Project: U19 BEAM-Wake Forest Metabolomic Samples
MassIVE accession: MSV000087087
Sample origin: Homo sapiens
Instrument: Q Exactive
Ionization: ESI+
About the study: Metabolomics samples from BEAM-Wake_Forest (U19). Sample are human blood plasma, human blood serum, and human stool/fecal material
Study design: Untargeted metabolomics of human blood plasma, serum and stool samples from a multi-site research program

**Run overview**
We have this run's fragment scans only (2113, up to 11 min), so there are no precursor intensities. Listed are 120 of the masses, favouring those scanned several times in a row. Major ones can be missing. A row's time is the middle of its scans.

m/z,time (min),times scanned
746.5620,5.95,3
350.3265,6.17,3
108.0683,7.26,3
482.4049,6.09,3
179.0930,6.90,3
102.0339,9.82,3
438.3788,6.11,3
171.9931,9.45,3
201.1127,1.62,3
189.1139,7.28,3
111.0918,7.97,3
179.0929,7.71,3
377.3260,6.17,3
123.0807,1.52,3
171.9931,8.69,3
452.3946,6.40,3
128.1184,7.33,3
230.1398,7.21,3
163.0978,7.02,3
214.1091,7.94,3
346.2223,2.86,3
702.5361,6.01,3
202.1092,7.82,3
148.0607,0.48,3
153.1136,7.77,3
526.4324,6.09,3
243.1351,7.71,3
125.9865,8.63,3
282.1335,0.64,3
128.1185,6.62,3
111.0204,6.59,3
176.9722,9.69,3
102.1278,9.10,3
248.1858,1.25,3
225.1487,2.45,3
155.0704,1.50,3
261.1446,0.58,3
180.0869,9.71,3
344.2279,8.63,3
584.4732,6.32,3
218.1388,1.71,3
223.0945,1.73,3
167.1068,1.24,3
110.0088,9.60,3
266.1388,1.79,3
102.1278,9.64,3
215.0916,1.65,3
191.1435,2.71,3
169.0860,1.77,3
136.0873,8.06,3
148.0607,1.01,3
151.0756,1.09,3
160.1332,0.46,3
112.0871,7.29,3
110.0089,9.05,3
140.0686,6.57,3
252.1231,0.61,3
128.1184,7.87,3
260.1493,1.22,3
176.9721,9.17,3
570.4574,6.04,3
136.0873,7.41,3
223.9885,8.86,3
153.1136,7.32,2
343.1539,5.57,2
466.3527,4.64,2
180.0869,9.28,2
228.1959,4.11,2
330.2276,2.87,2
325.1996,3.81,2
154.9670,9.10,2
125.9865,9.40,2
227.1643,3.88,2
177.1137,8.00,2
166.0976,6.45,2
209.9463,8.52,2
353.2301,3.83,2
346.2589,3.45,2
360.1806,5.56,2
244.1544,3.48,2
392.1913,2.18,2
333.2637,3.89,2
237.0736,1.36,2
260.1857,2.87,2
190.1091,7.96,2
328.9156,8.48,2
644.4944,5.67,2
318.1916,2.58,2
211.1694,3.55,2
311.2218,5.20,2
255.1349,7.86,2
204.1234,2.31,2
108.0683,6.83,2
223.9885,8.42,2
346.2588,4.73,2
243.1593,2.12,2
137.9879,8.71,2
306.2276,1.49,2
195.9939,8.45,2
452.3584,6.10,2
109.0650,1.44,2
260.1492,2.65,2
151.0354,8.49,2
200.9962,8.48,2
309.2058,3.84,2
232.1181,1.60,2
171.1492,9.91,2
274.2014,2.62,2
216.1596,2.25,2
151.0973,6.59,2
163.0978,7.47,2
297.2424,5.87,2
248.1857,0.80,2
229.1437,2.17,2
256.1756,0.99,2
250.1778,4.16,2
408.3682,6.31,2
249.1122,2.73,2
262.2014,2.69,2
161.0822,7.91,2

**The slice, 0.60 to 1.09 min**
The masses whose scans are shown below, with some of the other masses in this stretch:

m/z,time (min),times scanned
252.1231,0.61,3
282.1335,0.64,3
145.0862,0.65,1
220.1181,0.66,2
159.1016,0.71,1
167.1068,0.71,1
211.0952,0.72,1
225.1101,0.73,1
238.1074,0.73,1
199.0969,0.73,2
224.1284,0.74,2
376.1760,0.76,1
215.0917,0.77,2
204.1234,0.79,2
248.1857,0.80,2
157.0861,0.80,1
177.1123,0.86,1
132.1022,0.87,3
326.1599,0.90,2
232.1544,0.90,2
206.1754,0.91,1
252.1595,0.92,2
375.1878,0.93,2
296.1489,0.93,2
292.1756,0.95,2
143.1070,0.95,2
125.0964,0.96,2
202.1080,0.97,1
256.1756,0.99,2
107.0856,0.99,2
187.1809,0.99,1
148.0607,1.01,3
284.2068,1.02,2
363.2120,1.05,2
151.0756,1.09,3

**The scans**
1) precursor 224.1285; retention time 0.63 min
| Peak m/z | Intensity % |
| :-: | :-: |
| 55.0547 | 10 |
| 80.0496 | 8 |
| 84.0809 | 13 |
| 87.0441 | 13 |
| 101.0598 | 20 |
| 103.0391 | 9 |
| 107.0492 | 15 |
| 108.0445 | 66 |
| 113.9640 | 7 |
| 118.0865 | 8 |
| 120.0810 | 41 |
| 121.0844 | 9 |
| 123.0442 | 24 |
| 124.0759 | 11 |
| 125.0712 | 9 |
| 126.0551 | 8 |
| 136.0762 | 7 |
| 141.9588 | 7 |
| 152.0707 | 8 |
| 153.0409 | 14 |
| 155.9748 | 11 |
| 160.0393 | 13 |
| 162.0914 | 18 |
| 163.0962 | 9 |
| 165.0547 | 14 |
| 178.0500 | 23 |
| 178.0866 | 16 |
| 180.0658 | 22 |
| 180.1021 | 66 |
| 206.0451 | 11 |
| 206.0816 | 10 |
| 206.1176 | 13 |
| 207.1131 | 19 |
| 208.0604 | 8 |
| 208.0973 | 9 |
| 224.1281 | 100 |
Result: The ion is C12H18NO3+.
Peak formulas, by exact mass:
  55.0547 = C4H7+ (loss of C8H11NO3)
  80.0496 = C5H6N+ (loss of C7H12O3)
  84.0809 = C5H10N+ (loss of C7H8O3)
  87.0441 = C4H7O2+ (loss of C8H11NO)
  101.0598 = C5H9O2+ (loss of C7H9NO)
  103.0391 = C4H7O3+ (loss of C8H11N)
  107.0492 = C7H7O+ (loss of C5H11NO2)
  108.0445 = C6H6NO+ (loss of C6H12O2)
  118.0865 = C5H12NO2+ (loss of C7H6O)
  120.0810 = C8H10N+ (loss of C4H8O3)
  123.0442 = C7H7O2+ (loss of C5H11NO)
  124.0759 = C7H10NO+ (loss of C5H8O2)
  126.0551 = C6H8NO2+ (loss of C6H10O)
  136.0762 = C8H10NO+ (loss of C4H8O2)
  152.0707 = C8H10NO2+ (loss of C4H8O)
  162.0914 = C10H12NO+ (loss of C2H6O2)
  165.0547 = C9H9O3+ (loss of C3H9N)
  178.0866 = C10H12NO2+ (loss of C2H6O)
  180.0658 = C9H10NO3+ (loss of C3H8)
  180.1021 = C10H14NO2+ (loss of C2H4O)
  206.1176 = C12H16NO2+ (loss of H2O)
  208.0973 = C11H14NO3+ (loss of CH4)
  224.1281 = precursor

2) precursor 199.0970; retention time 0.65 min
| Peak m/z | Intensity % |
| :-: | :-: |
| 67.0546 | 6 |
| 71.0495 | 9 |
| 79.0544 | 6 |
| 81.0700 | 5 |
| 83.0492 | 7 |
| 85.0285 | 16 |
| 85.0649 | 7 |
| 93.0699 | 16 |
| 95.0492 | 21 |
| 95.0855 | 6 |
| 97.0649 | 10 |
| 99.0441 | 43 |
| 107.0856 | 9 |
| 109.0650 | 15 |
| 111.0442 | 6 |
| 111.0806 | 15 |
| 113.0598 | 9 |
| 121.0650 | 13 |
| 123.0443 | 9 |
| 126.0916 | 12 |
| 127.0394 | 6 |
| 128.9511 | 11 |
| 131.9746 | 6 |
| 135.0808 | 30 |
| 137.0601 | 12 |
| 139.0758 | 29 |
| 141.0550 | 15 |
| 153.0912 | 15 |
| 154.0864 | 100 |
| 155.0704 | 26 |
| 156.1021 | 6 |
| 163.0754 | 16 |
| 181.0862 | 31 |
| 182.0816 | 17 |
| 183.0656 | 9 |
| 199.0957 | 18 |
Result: The ion is C10H15O4+.
Peak formulas, by exact mass:
  67.0546 = C5H7+ (loss of C5H8O4)
  71.0495 = C4H7O+ (loss of C6H8O3)
  79.0544 = C6H7+ (loss of C4H8O4)
  81.0700 = C6H9+ (loss of C4H6O4)
  83.0492 = C5H7O+ (loss of C5H8O3)
  85.0285 = C4H5O2+ (loss of C6H10O2)
  85.0649 = C5H9O+ (loss of C5H6O3)
  93.0699 = C7H9+ (loss of C3H6O4)
  95.0492 = C6H7O+ (loss of C4H8O3)
  95.0855 = C7H11+ (loss of C3H4O4)
  97.0649 = C6H9O+ (loss of C4H6O3)
  99.0441 = C5H7O2+ (loss of C5H8O2)
  107.0856 = C8H11+ (loss of C2H4O4)
  109.0650 = C7H9O+ (loss of C3H6O3)
  111.0442 = C6H7O2+ (loss of C4H8O2)
  111.0806 = C7H11O+ (loss of C3H4O3)
  113.0598 = C6H9O2+ (loss of C4H6O2)
  121.0650 = C8H9O+ (loss of C2H6O3)
  123.0443 = C7H7O2+ (loss of C3H8O2)
  127.0394 = C6H7O3+ (loss of C4H8O)
  135.0808 = C9H11O+ (loss of CH2O2 + H2O)
  137.0601 = C8H9O2+ (loss of C2H6O2)
  139.0758 = C8H11O2+ (loss of C2H4O2)
  141.0550 = C7H9O3+ (loss of C3H6O)
  153.0912 = C9H13O2+ (loss of CH2O2)
  155.0704 = C8H11O3+ (loss of C2H4O)
  163.0754 = C10H11O2+ (loss of 2 H2O)
  181.0862 = C10H13O3+ (loss of H2O)
  183.0656 = C9H11O4+ (loss of CH4)
  199.0957 = precursor

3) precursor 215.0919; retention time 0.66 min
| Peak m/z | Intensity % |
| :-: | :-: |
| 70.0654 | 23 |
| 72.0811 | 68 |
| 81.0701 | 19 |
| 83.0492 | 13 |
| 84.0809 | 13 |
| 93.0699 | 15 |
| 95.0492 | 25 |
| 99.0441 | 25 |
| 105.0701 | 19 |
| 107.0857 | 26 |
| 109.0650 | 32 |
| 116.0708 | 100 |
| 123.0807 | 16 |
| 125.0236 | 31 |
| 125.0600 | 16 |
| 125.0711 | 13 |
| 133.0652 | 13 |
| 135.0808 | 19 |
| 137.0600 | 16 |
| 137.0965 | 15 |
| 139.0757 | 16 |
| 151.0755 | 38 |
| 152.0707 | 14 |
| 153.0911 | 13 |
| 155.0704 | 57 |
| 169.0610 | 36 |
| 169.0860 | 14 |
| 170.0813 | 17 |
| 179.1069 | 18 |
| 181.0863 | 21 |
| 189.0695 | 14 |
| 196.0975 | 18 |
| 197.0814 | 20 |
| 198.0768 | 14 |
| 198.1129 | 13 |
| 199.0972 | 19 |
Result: Neutral losses: H2O to 197.0814, CH2O2 to 169.0860, C2H4O2 to 155.0704, CH2O2 + H2O to 151.0755. Small ions: 170.0813 C8H12NO3+, 169.0610 C7H9N2O3+, 155.0704 C8H11O3+, 152.0707 C8H10NO2+, 151.0755 C9H11O2+, 139.0757 C8H11O2+, 137.0965 C9H13O+, 137.0600 C8H9O2+, 135.0808 C9H11O+, 125.0711 C6H9N2O+, 125.0600 C7H9O2+, 125.0236 C6H5O3+, 123.0807 C8H11O+, 109.0650 C7H9O+, 107.0857 C8H11+, 105.0701 C8H9+, 99.0441 C5H7O2+, 95.0492 C6H7O+, 93.0699 C7H9+, 84.0809 C5H10N+, 83.0492 C5H7O+, 81.0701 C6H9+, 72.0811 C4H10N+, 70.0654 C4H8N+. Possible markers: 70.0654 (proline immonium).

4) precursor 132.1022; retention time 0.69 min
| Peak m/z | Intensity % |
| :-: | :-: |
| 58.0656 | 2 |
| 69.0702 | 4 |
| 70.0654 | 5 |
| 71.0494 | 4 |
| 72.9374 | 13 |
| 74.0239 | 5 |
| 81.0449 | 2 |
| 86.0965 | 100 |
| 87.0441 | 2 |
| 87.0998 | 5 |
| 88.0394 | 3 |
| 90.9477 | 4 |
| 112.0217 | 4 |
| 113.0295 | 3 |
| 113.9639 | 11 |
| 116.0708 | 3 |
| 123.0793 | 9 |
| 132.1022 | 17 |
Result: Ion C6H14NO2+, likely [M+H]+ of C6H13NO2; structure open. Class: Carboxylic acids and derivatives.
Peak formulas, by exact mass:
  69.0702 = C5H9+ (loss of CH5NO2)
  70.0654 = C4H8N+ (loss of C2H6O2)
  71.0494 = C4H7O+ (loss of C2H7NO)
  74.0239 = C2H4NO2+ (loss of C4H10)
  86.0965 = C5H12N+ (loss of CH2O2)
  132.1022 = precursor
Ranked candidates for C6H13NO2 [M+H]+:
  Leucine, CC(C)CC(N)C(=O)O, p=0.29
  Isoleucine, CCC(C)C(N)C(=O)O, p=0.08
  not listed, p=0.63

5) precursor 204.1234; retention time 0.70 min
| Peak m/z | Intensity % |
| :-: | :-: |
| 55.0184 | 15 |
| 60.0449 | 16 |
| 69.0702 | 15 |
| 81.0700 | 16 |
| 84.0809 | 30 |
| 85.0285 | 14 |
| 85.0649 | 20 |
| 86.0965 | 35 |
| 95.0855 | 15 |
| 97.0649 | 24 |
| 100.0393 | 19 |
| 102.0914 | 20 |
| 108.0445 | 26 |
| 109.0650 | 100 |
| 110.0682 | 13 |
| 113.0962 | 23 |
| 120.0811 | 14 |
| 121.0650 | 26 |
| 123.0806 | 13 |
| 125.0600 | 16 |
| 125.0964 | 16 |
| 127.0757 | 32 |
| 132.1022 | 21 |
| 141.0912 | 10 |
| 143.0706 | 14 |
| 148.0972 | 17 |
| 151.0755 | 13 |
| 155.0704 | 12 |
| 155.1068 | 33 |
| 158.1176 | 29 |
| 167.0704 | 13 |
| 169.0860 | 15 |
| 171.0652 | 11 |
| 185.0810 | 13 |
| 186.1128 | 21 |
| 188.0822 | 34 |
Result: The ion is C9H18NO4+.
Peak formulas, by exact mass:
  55.0184 = C3H3O+ (loss of C6H15NO3)
  60.0449 = C2H6NO+ (loss of C7H12O3)
  69.0702 = C5H9+ (loss of C4H9NO4)
  81.0700 = C6H9+ (loss of C3H9NO4)
  84.0809 = C5H10N+ (loss of C4H8O4)
  85.0285 = C4H5O2+ (loss of C5H13NO2)
  85.0649 = C5H9O+ (loss of C4H9NO3)
  86.0965 = C5H12N+ (loss of C4H6O4)
  95.0855 = C7H11+ (loss of C2H7NO4)
  97.0649 = C6H9O+ (loss of C3H9NO3)
  100.0393 = C4H6NO2+ (loss of C5H12O2)
  102.0914 = C5H12NO+ (loss of C4H6O3)
  108.0445 = C6H6NO+
  109.0650 = C7H9O+
  113.0962 = C7H13O+ (loss of C2H5NO3)
  120.0811 = C8H10N+
  121.0650 = C8H9O+
  123.0806 = C8H11O+
  125.0600 = C7H9O2+
  125.0964 = C8H13O+ (loss of CH5NO3)
  127.0757 = C7H11O2+ (loss of C2H7NO2)
  132.1022 = C6H14NO2+ (loss of C3H4O2)
  141.0912 = C8H13O2+ (loss of CH5NO2)
  143.0706 = C7H11O3+ (loss of C2H7NO)
  148.0972 = C6H14NO3+ (loss of C3H4O)
  151.0755 = C9H11O2+ (loss of 2 H2O + NH3)
  155.0704 = C8H11O3+
  158.1176 = C8H16NO2+ (loss of CH2O2)
  169.0860 = C9H13O3+ (loss of H2O + NH3)
  186.1128 = C9H16NO3+ (loss of H2O)

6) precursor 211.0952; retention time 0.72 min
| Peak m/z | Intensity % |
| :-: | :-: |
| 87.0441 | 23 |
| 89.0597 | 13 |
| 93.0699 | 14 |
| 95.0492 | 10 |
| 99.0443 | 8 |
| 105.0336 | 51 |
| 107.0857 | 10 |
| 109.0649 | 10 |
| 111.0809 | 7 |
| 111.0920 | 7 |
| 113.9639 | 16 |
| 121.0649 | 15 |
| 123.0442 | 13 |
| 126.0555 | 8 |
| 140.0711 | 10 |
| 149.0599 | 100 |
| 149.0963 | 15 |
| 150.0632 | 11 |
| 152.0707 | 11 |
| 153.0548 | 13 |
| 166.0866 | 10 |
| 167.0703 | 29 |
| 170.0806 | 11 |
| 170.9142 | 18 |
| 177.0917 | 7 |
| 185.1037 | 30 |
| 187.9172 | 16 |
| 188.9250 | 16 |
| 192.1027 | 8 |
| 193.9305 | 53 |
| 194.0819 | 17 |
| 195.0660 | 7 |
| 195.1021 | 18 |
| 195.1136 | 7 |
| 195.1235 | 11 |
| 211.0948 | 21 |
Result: Small ions: 166.0866 C9H12NO2+, 153.0548 C8H9O3+, 152.0707 C8H10NO2+, 149.0963 C10H13O+, 140.0711 C7H10NO2+, 123.0442 C7H7O2+, 121.0649 C8H9O+, 111.0809 C7H11O+, 109.0649 C7H9O+, 107.0857 C8H11+, 99.0443 C5H7O2+, 95.0492 C6H7O+, 93.0699 C7H9+, 89.0597 C4H9O2+, 87.0441 C4H7O2+.

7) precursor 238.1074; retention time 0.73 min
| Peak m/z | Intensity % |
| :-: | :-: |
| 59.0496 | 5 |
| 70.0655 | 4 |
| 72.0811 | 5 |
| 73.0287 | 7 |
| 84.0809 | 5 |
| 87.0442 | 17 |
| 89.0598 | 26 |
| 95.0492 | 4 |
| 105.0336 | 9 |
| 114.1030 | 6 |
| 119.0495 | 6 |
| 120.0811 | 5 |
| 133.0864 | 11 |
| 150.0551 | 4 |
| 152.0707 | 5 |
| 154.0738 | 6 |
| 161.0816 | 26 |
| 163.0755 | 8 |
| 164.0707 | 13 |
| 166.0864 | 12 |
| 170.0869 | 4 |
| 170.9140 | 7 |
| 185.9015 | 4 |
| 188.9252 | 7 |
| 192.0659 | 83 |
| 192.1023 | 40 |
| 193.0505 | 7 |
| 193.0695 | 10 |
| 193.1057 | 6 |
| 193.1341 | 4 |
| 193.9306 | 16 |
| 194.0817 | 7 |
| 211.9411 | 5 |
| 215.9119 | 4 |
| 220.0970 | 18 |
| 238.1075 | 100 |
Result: Ion C12H16NO4+, likely [M+H]+ of C12H15NO4; structure open.
Peak formulas, by exact mass:
  59.0496 = C3H7O+ (loss of C9H9NO3)
  70.0655 = C4H8N+ (loss of C8H8O4)
  72.0811 = C4H10N+ (loss of C8H6O4)
  73.0287 = C3H5O2+ (loss of C9H11NO2)
  84.0809 = C5H10N+ (loss of C7H6O4)
  87.0442 = C4H7O2+ (loss of C8H9NO2)
  89.0598 = C4H9O2+ (loss of C8H7NO2)
  95.0492 = C6H7O+ (loss of C6H9NO3)
  105.0336 = C7H5O+ (loss of C5H11NO3)
  119.0495 = C8H7O+ (loss of C4H9NO3)
  120.0811 = C8H10N+ (loss of C4H6O4)
  133.0864 = C6H13O3+ (loss of C6H3NO)
  150.0551 = C8H8NO2+ (loss of C4H8O2)
  152.0707 = C8H10NO2+ (loss of C4H6O2)
  161.0816 = C7H13O4+ (loss of C5H3N)
  163.0755 = C10H11O2+ (loss of C2H5NO2)
  164.0707 = C9H10NO2+ (loss of C3H6O2)
  166.0864 = C9H12NO2+ (loss of C3H4O2)
  192.0659 = C10H10NO3+ (loss of C2H6O)
  192.1023 = C11H14NO2+ (loss of CH2O2)
  193.0505 = C10H9O4+ (loss of C2H7N)
  194.0817 = C10H12NO3+ (loss of C2H4O)
  220.0970 = C12H14NO3+ (loss of H2O)
  238.1075 = precursor

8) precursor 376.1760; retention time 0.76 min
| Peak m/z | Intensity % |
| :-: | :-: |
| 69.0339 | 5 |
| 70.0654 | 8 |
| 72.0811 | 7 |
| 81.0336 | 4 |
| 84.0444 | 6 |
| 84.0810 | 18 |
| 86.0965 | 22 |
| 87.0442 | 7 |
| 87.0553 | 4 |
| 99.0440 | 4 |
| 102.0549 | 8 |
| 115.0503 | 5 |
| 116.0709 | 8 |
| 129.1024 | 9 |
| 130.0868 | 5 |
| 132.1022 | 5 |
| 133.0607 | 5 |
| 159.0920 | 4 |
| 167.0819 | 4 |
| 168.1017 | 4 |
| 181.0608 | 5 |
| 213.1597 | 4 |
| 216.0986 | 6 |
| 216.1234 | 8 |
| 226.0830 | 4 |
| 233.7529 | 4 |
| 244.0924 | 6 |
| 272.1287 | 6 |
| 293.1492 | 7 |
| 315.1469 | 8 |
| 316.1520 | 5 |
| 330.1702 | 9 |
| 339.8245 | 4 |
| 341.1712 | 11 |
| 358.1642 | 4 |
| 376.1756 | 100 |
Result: Ion formula probably C20H26NO6+.
Peak formulas, by exact mass:
  69.0339 = C4H5O+
  70.0654 = C4H8N+
  72.0811 = C4H10N+
  81.0336 = C5H5O+
  84.0444 = C4H6NO+
  84.0810 = C5H10N+
  86.0965 = C5H12N+
  87.0442 = C4H7O2+
  99.0440 = C5H7O2+
  102.0549 = C4H8NO2+
  116.0709 = C5H10NO2+
  130.0868 = C6H12NO2+
  132.1022 = C6H14NO2+
  168.1017 = C9H14NO2+
  216.1234 = C10H18NO4+ (loss of C10H8O2)
  226.0830 = C11H14O5+•
  272.1287 = C16H18NO3+ (loss of C4H8O3)
  315.1469 = C18H21NO4+•
  330.1702 = C19H24NO4+ (loss of CH2O2)
  358.1642 = C20H24NO5+ (loss of H2O)
  376.1756 = precursor

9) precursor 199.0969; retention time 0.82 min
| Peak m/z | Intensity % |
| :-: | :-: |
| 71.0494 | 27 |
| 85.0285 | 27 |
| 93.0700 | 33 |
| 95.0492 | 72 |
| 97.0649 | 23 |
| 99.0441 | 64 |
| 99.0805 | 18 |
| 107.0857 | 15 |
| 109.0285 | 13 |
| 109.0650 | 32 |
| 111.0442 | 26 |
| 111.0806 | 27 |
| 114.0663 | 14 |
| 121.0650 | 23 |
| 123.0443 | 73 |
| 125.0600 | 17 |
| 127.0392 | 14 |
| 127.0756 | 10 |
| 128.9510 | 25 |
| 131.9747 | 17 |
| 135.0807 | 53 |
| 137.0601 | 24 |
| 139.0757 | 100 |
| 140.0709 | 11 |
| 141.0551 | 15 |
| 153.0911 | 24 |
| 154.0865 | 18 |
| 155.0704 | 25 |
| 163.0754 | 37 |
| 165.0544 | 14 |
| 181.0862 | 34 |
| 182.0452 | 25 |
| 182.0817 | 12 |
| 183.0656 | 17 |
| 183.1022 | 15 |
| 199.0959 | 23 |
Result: Level 4: C10H15O4+.
Peak formulas, by exact mass:
  71.0494 = C4H7O+ (loss of C6H8O3)
  85.0285 = C4H5O2+ (loss of C6H10O2)
  93.0700 = C7H9+ (loss of C3H6O4)
  95.0492 = C6H7O+ (loss of C4H8O3)
  97.0649 = C6H9O+ (loss of C4H6O3)
  99.0441 = C5H7O2+ (loss of C5H8O2)
  99.0805 = C6H11O+ (loss of C4H4O3)
  107.0857 = C8H11+ (loss of C2H4O4)
  109.0285 = C6H5O2+ (loss of C4H10O2)
  109.0650 = C7H9O+ (loss of C3H6O3)
  111.0442 = C6H7O2+ (loss of C4H8O2)
  111.0806 = C7H11O+ (loss of C3H4O3)
  121.0650 = C8H9O+ (loss of C2H6O3)
  123.0443 = C7H7O2+ (loss of C3H8O2)
  125.0600 = C7H9O2+ (loss of C3H6O2)
  127.0392 = C6H7O3+ (loss of C4H8O)
  127.0756 = C7H11O2+ (loss of C3H4O2)
  135.0807 = C9H11O+ (loss of CH2O2 + H2O)
  137.0601 = C8H9O2+ (loss of C2H6O2)
  139.0757 = C8H11O2+ (loss of C2H4O2)
  141.0551 = C7H9O3+ (loss of C3H6O)
  153.0911 = C9H13O2+ (loss of CH2O2)
  155.0704 = C8H11O3+ (loss of C2H4O)
  163.0754 = C10H11O2+ (loss of 2 H2O)
  165.0544 = C9H9O3+
  181.0862 = C10H13O3+ (loss of H2O)
  183.0656 = C9H11O4+ (loss of CH4)
  199.0959 = precursor

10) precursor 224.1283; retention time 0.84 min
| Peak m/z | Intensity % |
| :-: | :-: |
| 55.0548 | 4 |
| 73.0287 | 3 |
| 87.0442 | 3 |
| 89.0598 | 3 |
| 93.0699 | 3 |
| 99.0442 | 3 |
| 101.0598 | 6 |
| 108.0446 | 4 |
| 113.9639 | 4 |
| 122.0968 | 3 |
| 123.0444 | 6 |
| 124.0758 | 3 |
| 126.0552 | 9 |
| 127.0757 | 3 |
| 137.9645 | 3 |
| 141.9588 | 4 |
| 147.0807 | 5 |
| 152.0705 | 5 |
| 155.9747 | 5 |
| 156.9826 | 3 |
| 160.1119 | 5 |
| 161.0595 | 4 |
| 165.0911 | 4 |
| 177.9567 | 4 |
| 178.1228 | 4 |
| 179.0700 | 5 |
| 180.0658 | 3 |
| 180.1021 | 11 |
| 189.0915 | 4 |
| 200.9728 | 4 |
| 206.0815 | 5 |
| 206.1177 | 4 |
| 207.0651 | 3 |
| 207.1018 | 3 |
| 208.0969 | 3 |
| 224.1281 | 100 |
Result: The ion is C12H18NO3+.
Peak formulas, by exact mass:
  55.0548 = C4H7+ (loss of C8H11NO3)
  73.0287 = C3H5O2+ (loss of C9H13NO)
  87.0442 = C4H7O2+ (loss of C8H11NO)
  93.0699 = C7H9+ (loss of C5H9NO3)
  99.0442 = C5H7O2+ (loss of C7H11NO)
  101.0598 = C5H9O2+ (loss of C7H9NO)
  108.0446 = C6H6NO+ (loss of C6H12O2)
  122.0968 = C8H12N+ (loss of C4H6O3)
  123.0444 = C7H7O2+ (loss of C5H11NO)
  124.0758 = C7H10NO+ (loss of C5H8O2)
  126.0552 = C6H8NO2+ (loss of C6H10O)
  127.0757 = C7H11O2+ (loss of C5H7NO)
  147.0807 = C10H11O+ (loss of C2H7NO2)
  152.0705 = C8H10NO2+ (loss of C4H8O)
  160.1119 = C11H14N+ (loss of CH2O2 + H2O)
  161.0595 = C10H9O2+
  165.0911 = C10H13O2+ (loss of C2H5NO)
  178.1228 = C11H16NO+ (loss of CH2O2)
  179.0700 = C10H11O3+ (loss of C2H7N)
  180.0658 = C9H10NO3+ (loss of C3H8)
  180.1021 = C10H14NO2+ (loss of C2H4O)
  189.0915 = C12H13O2+ (loss of H2O + NH3)
  206.1177 = C12H16NO2+ (loss of H2O)
  207.1018 = C12H15O3+ (loss of NH3)
  208.0969 = C11H14NO3+ (loss of CH4)
  224.1281 = precursor

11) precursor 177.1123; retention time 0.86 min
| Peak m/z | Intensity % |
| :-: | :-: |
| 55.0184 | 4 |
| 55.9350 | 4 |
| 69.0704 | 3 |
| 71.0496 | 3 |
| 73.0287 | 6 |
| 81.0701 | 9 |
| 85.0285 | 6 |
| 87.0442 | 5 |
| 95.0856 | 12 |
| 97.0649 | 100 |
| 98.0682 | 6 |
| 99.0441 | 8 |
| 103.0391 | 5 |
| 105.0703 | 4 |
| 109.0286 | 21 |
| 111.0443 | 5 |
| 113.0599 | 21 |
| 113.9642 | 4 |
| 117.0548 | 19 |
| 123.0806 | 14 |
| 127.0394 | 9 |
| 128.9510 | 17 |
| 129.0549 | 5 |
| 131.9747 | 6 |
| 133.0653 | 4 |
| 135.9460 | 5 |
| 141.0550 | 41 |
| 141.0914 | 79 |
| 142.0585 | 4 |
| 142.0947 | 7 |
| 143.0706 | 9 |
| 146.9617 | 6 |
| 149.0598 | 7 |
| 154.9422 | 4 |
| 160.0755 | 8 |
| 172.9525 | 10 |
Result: Ion C8H17O4+, likely [M+H]+ of C8H16O4; structure open.
Peak formulas, by exact mass:
  55.0184 = C3H3O+
  73.0287 = C3H5O2+ (loss of C5H12O2)
  81.0701 = C6H9+
  85.0285 = C4H5O2+
  87.0442 = C4H7O2+ (loss of C4H10O2)
  95.0856 = C7H11+
  97.0649 = C6H9O+
  99.0441 = C5H7O2+
  103.0391 = C4H7O3+ (loss of C4H10O)
  111.0443 = C6H7O2+
  113.0599 = C6H9O2+
  117.0548 = C5H9O3+ (loss of C3H8O)
  123.0806 = C8H11O+ (loss of 3 H2O)
  129.0549 = C6H9O3+
  141.0914 = C8H13O2+ (loss of 2 H2O)
  143.0706 = C7H11O3+

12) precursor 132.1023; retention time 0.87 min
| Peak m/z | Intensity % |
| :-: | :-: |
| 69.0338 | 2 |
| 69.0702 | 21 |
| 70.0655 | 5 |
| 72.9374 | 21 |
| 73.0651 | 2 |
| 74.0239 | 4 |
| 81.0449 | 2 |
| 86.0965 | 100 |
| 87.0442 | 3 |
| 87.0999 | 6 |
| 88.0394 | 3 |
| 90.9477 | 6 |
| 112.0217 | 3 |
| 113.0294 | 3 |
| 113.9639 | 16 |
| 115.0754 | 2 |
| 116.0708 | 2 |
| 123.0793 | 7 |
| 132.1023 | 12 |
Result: Ion C6H14NO2+, likely [M+H]+ of C6H13NO2; structure open.
Peak formulas, by exact mass:
  69.0702 = C5H9+ (loss of CH5NO2)
  70.0655 = C4H8N+ (loss of C2H6O2)
  74.0239 = C2H4NO2+ (loss of C4H10)
  86.0965 = C5H12N+ (loss of CH2O2)
  132.1023 = precursor
Ranked candidates for C6H13NO2 [M+H]+:
  Leucine, CC(C)CC(N)C(=O)O, p=0.22
  Isoleucine, CCC(C)C(N)C(=O)O, p=0.12
  Norleucine, CCCCC(N)C(=O)O, p=0.05
  not listed, p=0.61

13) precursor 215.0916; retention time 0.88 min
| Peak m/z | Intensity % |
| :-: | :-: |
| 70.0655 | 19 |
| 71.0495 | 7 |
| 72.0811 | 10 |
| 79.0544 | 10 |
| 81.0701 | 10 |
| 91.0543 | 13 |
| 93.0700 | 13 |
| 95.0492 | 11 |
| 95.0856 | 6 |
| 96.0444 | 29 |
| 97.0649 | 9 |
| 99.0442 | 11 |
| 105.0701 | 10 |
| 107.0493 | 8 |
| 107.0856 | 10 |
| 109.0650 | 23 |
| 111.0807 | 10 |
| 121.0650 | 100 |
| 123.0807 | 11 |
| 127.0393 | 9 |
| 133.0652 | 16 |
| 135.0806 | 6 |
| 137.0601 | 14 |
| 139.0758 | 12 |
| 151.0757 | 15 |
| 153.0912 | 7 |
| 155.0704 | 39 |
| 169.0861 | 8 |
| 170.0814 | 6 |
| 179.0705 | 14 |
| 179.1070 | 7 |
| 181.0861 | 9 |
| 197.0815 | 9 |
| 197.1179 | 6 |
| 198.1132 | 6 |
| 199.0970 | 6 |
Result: Formula only (level 4): ion C10H15O5+; adduct uncertain.
Peak formulas, by exact mass:
  71.0495 = C4H7O+ (loss of C6H8O4)
  79.0544 = C6H7+ (loss of C4H8O5)
  81.0701 = C6H9+ (loss of C4H6O5)
  91.0543 = C7H7+ (loss of C3H8O5)
  93.0700 = C7H9+ (loss of C3H6O5)
  95.0492 = C6H7O+ (loss of C4H8O4)
  95.0856 = C7H11+ (loss of C3H4O5)
  97.0649 = C6H9O+ (loss of C4H6O4)
  99.0442 = C5H7O2+ (loss of C5H8O3)
  105.0701 = C8H9+ (loss of C2H6O5)
  107.0493 = C7H7O+ (loss of C3H8O4)
  107.0856 = C8H11+ (loss of C2H4O5)
  109.0650 = C7H9O+ (loss of C3H6O4)
  111.0807 = C7H11O+ (loss of C3H4O4)
  121.0650 = C8H9O+ (loss of C2H6O4)
  123.0807 = C8H11O+ (loss of C2H4O4)
  127.0393 = C6H7O3+ (loss of C4H8O2)
  133.0652 = C9H9O+
  135.0806 = C9H11O+ (loss of CH4O4)
  137.0601 = C8H9O2+ (loss of C2H6O3)
  139.0758 = C8H11O2+ (loss of C2H4O3)
  151.0757 = C9H11O2+ (loss of CH2O2 + H2O)
  153.0912 = C9H13O2+ (loss of CH2O3)
  155.0704 = C8H11O3+ (loss of C2H4O2)
  169.0861 = C9H13O3+ (loss of CH2O2)
  179.0705 = C10H11O3+ (loss of 2 H2O)
  197.0815 = C10H13O4+ (loss of H2O)

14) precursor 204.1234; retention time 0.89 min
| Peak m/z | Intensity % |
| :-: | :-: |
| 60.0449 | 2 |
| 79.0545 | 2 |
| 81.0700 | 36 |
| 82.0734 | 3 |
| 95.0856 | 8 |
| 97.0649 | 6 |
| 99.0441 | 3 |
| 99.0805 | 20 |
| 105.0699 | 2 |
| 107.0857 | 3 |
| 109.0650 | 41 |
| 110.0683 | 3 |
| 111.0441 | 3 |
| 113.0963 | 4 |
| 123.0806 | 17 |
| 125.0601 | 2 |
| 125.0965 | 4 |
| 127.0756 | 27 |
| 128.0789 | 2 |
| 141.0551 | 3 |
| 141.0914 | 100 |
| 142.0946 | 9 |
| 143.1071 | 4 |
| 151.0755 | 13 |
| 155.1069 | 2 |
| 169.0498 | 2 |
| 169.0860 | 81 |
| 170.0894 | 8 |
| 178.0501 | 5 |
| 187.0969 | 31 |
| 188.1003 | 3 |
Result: Level 3: related to the [M+NH4]+ ion of gamma-Octanolactone, CCCCC1CCC(=O)O1, with +CO2 (+43.9898 Da). Formula C9H14O4, [M+NH4]+. The formula is firmer than the structure.
Peak formulas, by exact mass:
  79.0545 = C6H7+
  81.0700 = C6H9+ (loss of C3H9NO4)
  99.0441 = C5H7O2+ (loss of C4H11NO2)
  107.0857 = C8H11+
  111.0441 = C6H7O2+
  125.0601 = C7H9O2+
  125.0965 = C8H13O+ (loss of CH5NO3)
  127.0756 = C7H11O2+ (loss of C2H7NO2)
  141.0914 = C8H13O2+ (loss of CH5NO2)
  143.1071 = C8H15O2+ (loss of CH3NO2)
  151.0755 = C9H11O2+ (loss of 2 H2O + NH3)
  169.0860 = C9H13O3+ (loss of H2O + NH3)
  187.0969 = C9H15O4+ (loss of NH3)

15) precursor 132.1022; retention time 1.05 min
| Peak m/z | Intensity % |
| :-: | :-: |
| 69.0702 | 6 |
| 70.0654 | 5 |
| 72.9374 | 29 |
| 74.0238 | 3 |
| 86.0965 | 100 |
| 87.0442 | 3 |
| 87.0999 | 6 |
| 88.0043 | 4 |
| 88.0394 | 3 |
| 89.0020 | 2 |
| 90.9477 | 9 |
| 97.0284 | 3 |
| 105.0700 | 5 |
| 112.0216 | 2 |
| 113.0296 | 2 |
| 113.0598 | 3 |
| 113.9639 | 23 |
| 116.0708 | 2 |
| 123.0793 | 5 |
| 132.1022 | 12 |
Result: Ion C6H14NO2+, likely [M+H]+ of C6H13NO2; structure open.
Peak formulas, by exact mass:
  69.0702 = C5H9+ (loss of CH5NO2)
  70.0654 = C4H8N+ (loss of C2H6O2)
  86.0965 = C5H12N+ (loss of CH2O2)
  132.1022 = precursor
Ranked candidates for C6H13NO2 [M+H]+:
  Leucine, CC(C)CC(N)C(=O)O, p=0.22
  Isoleucine, CCC(C)C(N)C(=O)O, p=0.12
  Norleucine, CCCCC(N)C(=O)O, p=0.05
  not listed, p=0.61

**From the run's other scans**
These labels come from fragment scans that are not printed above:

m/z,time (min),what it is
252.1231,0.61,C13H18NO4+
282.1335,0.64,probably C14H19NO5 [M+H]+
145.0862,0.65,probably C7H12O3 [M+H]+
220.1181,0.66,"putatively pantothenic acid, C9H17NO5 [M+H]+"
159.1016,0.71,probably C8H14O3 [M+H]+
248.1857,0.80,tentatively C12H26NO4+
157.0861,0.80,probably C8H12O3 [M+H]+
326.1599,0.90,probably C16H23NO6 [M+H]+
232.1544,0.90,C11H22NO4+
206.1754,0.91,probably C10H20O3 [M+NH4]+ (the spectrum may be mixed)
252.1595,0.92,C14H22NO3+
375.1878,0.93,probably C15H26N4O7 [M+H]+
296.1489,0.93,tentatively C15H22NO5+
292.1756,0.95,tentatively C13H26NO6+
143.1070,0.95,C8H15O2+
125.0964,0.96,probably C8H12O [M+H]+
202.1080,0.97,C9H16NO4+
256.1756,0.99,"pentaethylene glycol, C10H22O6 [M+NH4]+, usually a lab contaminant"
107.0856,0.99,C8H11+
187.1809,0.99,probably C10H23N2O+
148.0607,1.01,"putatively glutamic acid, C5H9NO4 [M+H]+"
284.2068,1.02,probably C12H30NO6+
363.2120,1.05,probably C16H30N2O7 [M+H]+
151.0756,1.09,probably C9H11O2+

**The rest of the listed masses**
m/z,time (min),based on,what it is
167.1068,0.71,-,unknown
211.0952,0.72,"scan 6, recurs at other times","unknown (perhaps background, or a peak's tail)"
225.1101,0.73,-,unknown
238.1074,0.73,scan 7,probably C12H15NO4 [M+H]+
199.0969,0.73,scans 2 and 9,C10H15O4+
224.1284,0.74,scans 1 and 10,C12H18NO3+
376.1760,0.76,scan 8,tentatively C20H26NO6+
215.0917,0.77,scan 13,C10H15O5+
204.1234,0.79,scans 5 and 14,probably C9H14O4 [M+NH4]+
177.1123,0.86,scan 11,probably C8H16O4 [M+H]+
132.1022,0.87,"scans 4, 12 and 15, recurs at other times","probably C6H13NO2 [M+H]+ (perhaps background, or a peak's tail)"